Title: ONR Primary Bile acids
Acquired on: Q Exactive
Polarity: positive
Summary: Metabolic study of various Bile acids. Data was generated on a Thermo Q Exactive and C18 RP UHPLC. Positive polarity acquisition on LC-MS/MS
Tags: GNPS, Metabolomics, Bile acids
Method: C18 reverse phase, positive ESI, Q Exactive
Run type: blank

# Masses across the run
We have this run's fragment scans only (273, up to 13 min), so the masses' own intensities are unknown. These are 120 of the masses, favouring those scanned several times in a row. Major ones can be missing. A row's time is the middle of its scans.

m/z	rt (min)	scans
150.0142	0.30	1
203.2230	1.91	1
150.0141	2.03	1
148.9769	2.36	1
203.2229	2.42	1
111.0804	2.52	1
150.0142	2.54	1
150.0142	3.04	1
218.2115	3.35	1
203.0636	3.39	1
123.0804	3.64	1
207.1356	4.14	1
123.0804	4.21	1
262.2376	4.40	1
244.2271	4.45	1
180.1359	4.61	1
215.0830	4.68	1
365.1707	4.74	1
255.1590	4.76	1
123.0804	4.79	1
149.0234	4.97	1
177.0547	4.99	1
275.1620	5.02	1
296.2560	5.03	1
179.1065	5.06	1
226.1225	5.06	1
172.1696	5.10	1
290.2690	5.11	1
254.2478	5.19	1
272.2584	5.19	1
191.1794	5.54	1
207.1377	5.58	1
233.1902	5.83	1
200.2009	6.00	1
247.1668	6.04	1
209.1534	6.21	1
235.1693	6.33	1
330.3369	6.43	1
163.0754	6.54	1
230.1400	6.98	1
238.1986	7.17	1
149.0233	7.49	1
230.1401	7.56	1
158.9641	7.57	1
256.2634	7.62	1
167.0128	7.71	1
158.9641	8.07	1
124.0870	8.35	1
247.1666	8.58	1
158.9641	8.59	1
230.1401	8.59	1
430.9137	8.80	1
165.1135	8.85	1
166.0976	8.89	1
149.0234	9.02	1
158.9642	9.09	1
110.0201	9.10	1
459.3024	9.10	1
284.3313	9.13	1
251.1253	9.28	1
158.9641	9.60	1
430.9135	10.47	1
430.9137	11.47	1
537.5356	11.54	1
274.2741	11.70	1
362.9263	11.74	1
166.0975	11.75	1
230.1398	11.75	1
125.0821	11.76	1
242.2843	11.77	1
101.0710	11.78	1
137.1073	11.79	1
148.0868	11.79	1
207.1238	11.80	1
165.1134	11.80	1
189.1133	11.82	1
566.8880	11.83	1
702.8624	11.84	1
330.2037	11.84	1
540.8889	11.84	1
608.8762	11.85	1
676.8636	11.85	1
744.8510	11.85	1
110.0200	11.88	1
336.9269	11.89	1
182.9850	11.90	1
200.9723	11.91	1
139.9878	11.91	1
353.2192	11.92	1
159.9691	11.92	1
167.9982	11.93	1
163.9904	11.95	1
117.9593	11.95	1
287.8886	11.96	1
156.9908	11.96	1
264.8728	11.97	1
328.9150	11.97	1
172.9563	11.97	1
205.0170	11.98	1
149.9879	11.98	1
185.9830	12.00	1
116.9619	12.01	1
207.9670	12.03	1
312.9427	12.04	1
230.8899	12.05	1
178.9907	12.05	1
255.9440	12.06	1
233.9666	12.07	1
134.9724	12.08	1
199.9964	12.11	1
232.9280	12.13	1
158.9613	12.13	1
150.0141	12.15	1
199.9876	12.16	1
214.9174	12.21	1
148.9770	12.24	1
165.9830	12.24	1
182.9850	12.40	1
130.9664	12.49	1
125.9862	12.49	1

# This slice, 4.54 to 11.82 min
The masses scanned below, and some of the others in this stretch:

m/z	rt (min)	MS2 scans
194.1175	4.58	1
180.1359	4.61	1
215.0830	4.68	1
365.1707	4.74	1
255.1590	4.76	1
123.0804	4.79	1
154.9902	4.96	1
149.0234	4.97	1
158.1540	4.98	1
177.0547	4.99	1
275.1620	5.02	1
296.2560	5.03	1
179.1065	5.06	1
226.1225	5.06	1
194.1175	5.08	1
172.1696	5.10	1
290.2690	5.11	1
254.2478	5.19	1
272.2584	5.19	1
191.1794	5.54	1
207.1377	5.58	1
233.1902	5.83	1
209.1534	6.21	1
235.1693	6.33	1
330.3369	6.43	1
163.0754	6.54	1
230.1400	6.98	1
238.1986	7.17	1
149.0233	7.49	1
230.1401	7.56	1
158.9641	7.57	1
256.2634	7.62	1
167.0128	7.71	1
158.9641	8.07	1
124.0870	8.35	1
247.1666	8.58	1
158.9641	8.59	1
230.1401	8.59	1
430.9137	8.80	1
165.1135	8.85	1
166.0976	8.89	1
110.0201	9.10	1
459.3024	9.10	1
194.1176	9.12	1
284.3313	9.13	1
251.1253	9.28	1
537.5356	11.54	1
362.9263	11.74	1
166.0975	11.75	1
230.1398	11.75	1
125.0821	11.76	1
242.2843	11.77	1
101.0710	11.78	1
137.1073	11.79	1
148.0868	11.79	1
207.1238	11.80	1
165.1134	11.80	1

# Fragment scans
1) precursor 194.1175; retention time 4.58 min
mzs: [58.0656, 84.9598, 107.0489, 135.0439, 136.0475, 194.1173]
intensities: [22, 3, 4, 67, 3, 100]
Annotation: Tentatively (4-carboxyphenyl)methyl-trimethylazanium, C[N+](C)(C)Cc1ccc(C(=O)O)cc1 (C11H16NO2, [M]+). Estimated probability 0.58.
Ranked candidates for C11H16NO2 [M]+: (4-carboxyphenyl)methyl-trimethylazanium, C[N+](C)(C)Cc1ccc(C(=O)O)cc1, p=0.58; (3-carboxyphenyl)methyl-trimethylazanium, C[N+](C)(C)Cc1cccc(C(=O)O)c1, p=0.06; other, p=0.36
Peaks: 58.0656 = C3H8N+; 107.0489 = C7H7O+ (loss of C4H9NO); 135.0439 = C8H7O2+ (loss of C3H9N); 194.1173 = precursor

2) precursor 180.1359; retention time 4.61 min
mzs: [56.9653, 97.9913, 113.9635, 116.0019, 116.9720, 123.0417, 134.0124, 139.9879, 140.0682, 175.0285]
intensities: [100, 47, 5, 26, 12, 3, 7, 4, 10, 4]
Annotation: Ion formula C9H19NNaO+; adduct and structure open. This ion alone may not settle the call. Some main peaks are unassigned, so the spectrum may be mixed.

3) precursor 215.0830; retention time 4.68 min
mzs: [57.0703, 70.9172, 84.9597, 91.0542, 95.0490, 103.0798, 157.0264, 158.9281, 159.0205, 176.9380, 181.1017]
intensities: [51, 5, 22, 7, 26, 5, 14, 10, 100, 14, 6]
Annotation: Ion C10H16O3P+, likely [M+H]+ of C10H15O3P; structure open. Estimated probability 0.81.
Ranked candidates for C10H15O3P [M+H]+: tert-butyl(phenoxy)phosphinic acid, CC(C)(C)P(=O)(O)Oc1ccccc1, p=0.16; (2-tert-butylphenyl) dihydrogen phosphite, CC(C)(C)c1ccccc1OP(O)O, p=0.04; other, p=0.80
Peaks: 57.0703 = C4H9+; 91.0542 = C7H7+; 159.0205 = C6H8O3P+ (loss of C4H8)

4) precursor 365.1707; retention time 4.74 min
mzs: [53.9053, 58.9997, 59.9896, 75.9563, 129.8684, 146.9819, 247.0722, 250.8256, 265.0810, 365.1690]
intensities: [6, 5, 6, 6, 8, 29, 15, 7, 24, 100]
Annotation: Best ion formula, uncertain: C14H31NaO7P+. This scan alone may not settle the call.

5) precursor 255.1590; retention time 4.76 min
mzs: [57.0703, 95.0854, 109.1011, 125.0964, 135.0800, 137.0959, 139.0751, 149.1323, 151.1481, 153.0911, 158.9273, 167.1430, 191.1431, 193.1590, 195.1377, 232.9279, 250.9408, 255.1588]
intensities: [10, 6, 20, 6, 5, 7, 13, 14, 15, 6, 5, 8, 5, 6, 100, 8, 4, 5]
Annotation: Ion C14H23O4+, likely [M+H]+ of C14H22O4; structure open. Estimated probability 0.90.
Peaks: 57.0703 = C4H9+; 95.0854 = C7H11+; 109.1011 = C8H13+; 125.0964 = C8H13O+; 135.0800 = C9H11O+; 137.0959 = C9H13O+; 139.0751 = C8H11O2+; 149.1323 = C11H17+; 151.1481 = C11H19+; 153.0911 = C9H13O2+; 167.1430 = C11H19O+ (loss of C3H4O3); 191.1431 = C13H19O+ (loss of CH2O2 + H2O); 193.1590 = C13H21O+ (loss of CH2O3); 195.1377 = C12H19O2+ (loss of C2H4O2); 255.1588 = precursor

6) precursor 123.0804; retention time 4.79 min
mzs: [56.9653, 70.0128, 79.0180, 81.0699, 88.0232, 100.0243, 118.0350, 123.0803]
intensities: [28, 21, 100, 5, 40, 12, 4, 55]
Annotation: Ion C8H11O+, likely [M+H]+ of C8H10O; structure open.

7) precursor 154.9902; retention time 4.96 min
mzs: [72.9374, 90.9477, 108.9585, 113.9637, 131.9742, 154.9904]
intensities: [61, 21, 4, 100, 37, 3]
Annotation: Reads as inorganic or metal-containing ion. Estimated probability 0.80.

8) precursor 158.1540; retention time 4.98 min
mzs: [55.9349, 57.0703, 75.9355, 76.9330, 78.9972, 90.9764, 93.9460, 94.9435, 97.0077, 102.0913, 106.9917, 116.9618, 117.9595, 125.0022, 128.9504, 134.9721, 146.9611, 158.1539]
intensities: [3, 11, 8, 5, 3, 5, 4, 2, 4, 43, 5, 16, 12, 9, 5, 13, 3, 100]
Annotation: Ion C9H20NO+, likely [M+H]+ of C9H19NO; structure open.

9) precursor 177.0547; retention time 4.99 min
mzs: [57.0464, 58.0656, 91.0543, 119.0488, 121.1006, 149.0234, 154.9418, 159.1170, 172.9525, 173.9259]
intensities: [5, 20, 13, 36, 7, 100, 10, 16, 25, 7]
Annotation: Ion formula C10H9O3+; adduct and structure open. Estimated probability 0.99.
Ranked candidates for C10H10O4 [M+H-H2O]+: Monoethyl phthalate, CCOC(=O)c1ccccc1C(=O)O, p=0.29; other, p=0.71
Peaks: 91.0543 = C7H7+ (loss of C3H2O3); 119.0488 = C8H7O+ (loss of C2H2O2); 149.0234 = C8H5O3+ (loss of C2H4)

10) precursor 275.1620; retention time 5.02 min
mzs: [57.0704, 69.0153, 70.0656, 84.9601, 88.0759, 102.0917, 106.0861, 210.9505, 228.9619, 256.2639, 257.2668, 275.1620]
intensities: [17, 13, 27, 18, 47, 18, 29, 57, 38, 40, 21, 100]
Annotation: Not annotated.

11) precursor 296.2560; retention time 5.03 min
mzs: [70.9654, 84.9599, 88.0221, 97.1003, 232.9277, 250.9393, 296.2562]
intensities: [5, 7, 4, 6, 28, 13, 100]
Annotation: Reads as inorganic or metal-containing ion. This scan alone may not settle the call. Estimated probability 0.78.

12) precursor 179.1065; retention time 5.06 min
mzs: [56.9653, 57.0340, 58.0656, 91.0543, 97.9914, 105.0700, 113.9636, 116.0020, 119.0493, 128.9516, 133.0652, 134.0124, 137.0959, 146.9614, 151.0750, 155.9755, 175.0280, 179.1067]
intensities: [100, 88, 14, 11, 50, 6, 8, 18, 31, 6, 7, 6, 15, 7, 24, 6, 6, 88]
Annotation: Ion C11H15O2+, likely [M+H]+ of C11H14O2; structure open.

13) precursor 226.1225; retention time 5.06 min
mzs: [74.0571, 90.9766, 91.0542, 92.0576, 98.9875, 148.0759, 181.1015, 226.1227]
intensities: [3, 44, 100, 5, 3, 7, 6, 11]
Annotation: Ion formula C15H16NO+; adduct and structure open. Estimated probability 1.00.
Peaks: 91.0542 = C7H7+; 148.0759 = C9H10NO+ (loss of C6H6); 181.1015 = C14H13+ (loss of CH3NO); 226.1227 = precursor

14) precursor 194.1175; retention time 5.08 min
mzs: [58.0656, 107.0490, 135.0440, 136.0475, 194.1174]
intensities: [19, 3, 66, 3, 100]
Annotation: Tentatively (4-carboxyphenyl)methyl-trimethylazanium, C[N+](C)(C)Cc1ccc(C(=O)O)cc1 (C11H16NO2, [M]+). Estimated probability 0.58.
Ranked candidates for C11H16NO2 [M]+: (4-carboxyphenyl)methyl-trimethylazanium, C[N+](C)(C)Cc1ccc(C(=O)O)cc1, p=0.58; (3-carboxyphenyl)methyl-trimethylazanium, C[N+](C)(C)Cc1cccc(C(=O)O)c1, p=0.06; other, p=0.36
Peaks: 58.0656 = C3H8N+; 107.0490 = C7H7O+ (loss of C4H9NO); 135.0440 = C8H7O2+ (loss of C3H9N); 194.1174 = precursor

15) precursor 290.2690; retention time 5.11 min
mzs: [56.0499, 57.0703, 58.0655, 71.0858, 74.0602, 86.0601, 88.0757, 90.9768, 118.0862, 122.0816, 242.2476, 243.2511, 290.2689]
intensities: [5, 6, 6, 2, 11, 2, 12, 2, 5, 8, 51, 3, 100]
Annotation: Ion formula C16H36NO3+; adduct and structure open. Estimated probability 0.99.
Peaks: 56.0499 = C3H6N+; 57.0703 = C4H9+; 58.0655 = C3H8N+; 71.0858 = C5H11+; 74.0602 = C3H8NO+; 86.0601 = C4H8NO+; 88.0757 = C4H10NO+; 118.0862 = C5H12NO2+; 122.0816 = C4H12NO3+; 242.2476 = C15H32NO+ (loss of CH4O2); 290.2689 = precursor

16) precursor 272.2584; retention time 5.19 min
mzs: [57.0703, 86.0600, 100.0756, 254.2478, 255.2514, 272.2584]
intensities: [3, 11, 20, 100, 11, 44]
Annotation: Ion C16H34NO2+, likely [M+H]+ of C16H33NO2; structure open. Estimated probability 0.81.
Ranked candidates for C16H33NO2 [M+H]+: CCCCCCCCCCCCN1CCOC(O)C1 (in silico), p=0.11; other, p=0.89
Peaks: 86.0600 = C4H8NO+; 100.0756 = C5H10NO+; 254.2478 = C16H32NO+ (loss of H2O); 272.2584 = precursor

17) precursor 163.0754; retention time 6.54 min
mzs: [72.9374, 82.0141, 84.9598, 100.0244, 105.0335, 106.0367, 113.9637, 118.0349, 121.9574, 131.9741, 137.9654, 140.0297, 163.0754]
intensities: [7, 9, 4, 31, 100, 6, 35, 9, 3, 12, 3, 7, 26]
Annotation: Ion formula C10H11O2+; adduct and structure open. Estimated probability 0.92.
Peaks: 105.0335 = C7H5O+ (loss of C3H6O); 163.0754 = precursor

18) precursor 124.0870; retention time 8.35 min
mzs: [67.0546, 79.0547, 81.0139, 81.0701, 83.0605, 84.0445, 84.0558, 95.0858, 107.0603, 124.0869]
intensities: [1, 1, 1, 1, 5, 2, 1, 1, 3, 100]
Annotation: Ion formula C6H10N3+; adduct and structure open. Estimated probability 1.00. Class: Diazines.
Peaks: 67.0546 = C5H7+ (loss of CH3N3); 83.0605 = C4H7N2+ (loss of C2H3N); 84.0558 = C3H6N3+ (loss of C3H4); 107.0603 = C6H7N2+ (loss of NH3); 124.0869 = precursor

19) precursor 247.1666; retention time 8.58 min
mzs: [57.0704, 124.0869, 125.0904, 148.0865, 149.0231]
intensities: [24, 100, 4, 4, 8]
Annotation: Ion formula C12H19N6+; adduct and structure open. Estimated probability 0.97.
Peaks: 57.0704 = C4H9+; 124.0869 = C6H10N3+; 148.0865 = C8H10N3+ (loss of C4H9N3)

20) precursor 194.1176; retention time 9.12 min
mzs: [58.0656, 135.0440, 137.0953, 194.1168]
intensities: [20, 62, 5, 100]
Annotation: Ion C11H16NO2+, likely [M+H]+ of C11H15NO2; structure open. Estimated probability 0.96.
Ranked candidates for C11H15NO2 [M+H]+: 1,3-Benzodioxolylbutanamine, CCC(N)Cc1ccc2c(c1)OCO2, p=0.10; CNC(C)Cc1cccc(C(=O)O)c1 (in silico), p=0.06; 3-[[ethyl(methyl)amino]methyl]benzoic acid, CCN(C)Cc1cccc(C(=O)O)c1, p=0.06; other, p=0.78
Peaks: 58.0656 = C3H8N+; 135.0440 = C8H7O2+ (loss of C3H9N); 137.0953 = C9H13O+ (loss of C2H3NO); 194.1168 = precursor

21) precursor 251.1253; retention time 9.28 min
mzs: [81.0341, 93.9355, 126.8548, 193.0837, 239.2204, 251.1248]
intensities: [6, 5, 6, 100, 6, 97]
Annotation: Ion formula C12H20NaO4+; adduct and structure open. Estimated probability 0.98.
Peaks: 81.0341 = C5H5O+; 193.0837 = C9H14NaO3+ (loss of C3H6O); 251.1248 = precursor

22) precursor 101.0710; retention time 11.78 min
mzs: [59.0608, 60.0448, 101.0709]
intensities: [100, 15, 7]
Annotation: Ion C4H9N2O+, likely [M+H]+ of C4H8N2O; structure open. Estimated probability 0.82.
Ranked candidates for C4H8N2O [M+H]+: N-(1-aminoethylidene)acetamide, CC(=O)N=C(C)N, p=0.16; N-(methyliminomethyl)acetamide, CN=CNC(C)=O, p=0.05; other, p=0.79
Peaks: 59.0608 = C2H7N2+ (loss of C2H2O); 60.0448 = C2H6NO+ (loss of C2H3N); 101.0709 = precursor

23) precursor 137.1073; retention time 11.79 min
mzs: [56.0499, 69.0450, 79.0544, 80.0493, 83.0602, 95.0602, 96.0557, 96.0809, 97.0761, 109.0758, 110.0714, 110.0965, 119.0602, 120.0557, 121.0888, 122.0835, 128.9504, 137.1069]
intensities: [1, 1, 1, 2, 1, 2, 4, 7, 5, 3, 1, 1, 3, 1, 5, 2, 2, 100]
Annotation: Ion formula C8H13N2+; adduct and structure open. Estimated probability 1.00.
Peaks: 56.0499 = C3H6N+ (loss of C5H7N); 69.0450 = C3H5N2+ (loss of C5H8); 79.0544 = C6H7+ (loss of C2H6N2); 80.0493 = C5H6N+ (loss of C3H7N); 83.0602 = C4H7N2+ (loss of C4H6); 95.0602 = C5H7N2+ (loss of C3H6); 96.0809 = C6H10N+ (loss of C2H3N); 97.0761 = C5H9N2+ (loss of C3H4); 109.0758 = C6H9N2+ (loss of C2H4); 110.0965 = C7H12N+ (loss of HCN); 121.0888 = C8H11N+•; 122.0835 = C7H10N2+•; 137.1069 = precursor

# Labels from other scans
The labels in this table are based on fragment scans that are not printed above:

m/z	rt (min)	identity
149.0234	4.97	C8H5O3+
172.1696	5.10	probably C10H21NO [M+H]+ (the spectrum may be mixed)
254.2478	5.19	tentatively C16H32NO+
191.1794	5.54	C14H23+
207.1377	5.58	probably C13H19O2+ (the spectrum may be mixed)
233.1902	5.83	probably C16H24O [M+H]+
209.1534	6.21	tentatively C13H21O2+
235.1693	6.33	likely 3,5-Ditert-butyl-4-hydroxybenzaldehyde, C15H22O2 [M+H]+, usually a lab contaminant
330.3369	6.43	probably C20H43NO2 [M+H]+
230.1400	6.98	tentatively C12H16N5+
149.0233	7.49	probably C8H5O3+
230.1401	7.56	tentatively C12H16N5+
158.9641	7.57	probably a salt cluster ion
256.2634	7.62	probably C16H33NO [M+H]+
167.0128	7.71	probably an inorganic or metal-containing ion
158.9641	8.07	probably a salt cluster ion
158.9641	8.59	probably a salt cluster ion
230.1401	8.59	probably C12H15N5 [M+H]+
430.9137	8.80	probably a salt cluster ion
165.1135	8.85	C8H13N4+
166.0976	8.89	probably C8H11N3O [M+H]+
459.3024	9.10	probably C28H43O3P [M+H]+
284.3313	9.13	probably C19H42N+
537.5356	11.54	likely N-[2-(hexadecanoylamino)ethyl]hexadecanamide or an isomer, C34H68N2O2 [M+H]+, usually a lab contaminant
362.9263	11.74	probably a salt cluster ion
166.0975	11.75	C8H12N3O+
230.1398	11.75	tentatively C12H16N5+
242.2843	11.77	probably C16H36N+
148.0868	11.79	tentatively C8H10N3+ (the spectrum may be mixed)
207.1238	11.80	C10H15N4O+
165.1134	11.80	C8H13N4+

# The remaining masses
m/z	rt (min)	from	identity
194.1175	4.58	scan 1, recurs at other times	tentatively (4-carboxyphenyl)methyl-trimethylazanium, C11H16NO2 [M]+, usually a lab contaminant (perhaps background, or a peak's tail)
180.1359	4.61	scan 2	probably C9H19NNaO+ (the spectrum may be mixed)
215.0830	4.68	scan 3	probably C10H15O3P [M+H]+
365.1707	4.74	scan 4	tentatively C14H31NaO7P+
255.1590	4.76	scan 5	probably C14H22O4 [M+H]+
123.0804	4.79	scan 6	probably C8H10O [M+H]+
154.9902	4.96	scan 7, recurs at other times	probably an inorganic or metal-containing ion (perhaps background, or a peak's tail)
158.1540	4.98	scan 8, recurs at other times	probably C9H19NO [M+H]+ (perhaps background, or a peak's tail)
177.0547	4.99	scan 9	C10H9O3+
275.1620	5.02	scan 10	unlabelled
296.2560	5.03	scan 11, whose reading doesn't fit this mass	unlabelled
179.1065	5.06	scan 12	probably C11H14O2 [M+H]+
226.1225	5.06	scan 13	C15H16NO+
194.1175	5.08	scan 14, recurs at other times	tentatively (4-carboxyphenyl)methyl-trimethylazanium, C11H16NO2 [M]+, usually a lab contaminant (perhaps background, or a peak's tail)
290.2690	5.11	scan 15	C16H36NO3+
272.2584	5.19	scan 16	probably C16H33NO2 [M+H]+
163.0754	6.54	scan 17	C10H11O2+
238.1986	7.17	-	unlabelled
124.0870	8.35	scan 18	C6H10N3+
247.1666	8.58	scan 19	C12H19N6+
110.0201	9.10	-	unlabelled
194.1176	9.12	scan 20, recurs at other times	probably C11H15NO2 [M+H]+ (perhaps background, or a peak's tail)
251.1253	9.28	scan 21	C12H20NaO4+
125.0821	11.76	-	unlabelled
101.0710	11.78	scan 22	probably C4H8N2O [M+H]+
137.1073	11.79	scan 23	C8H13N2+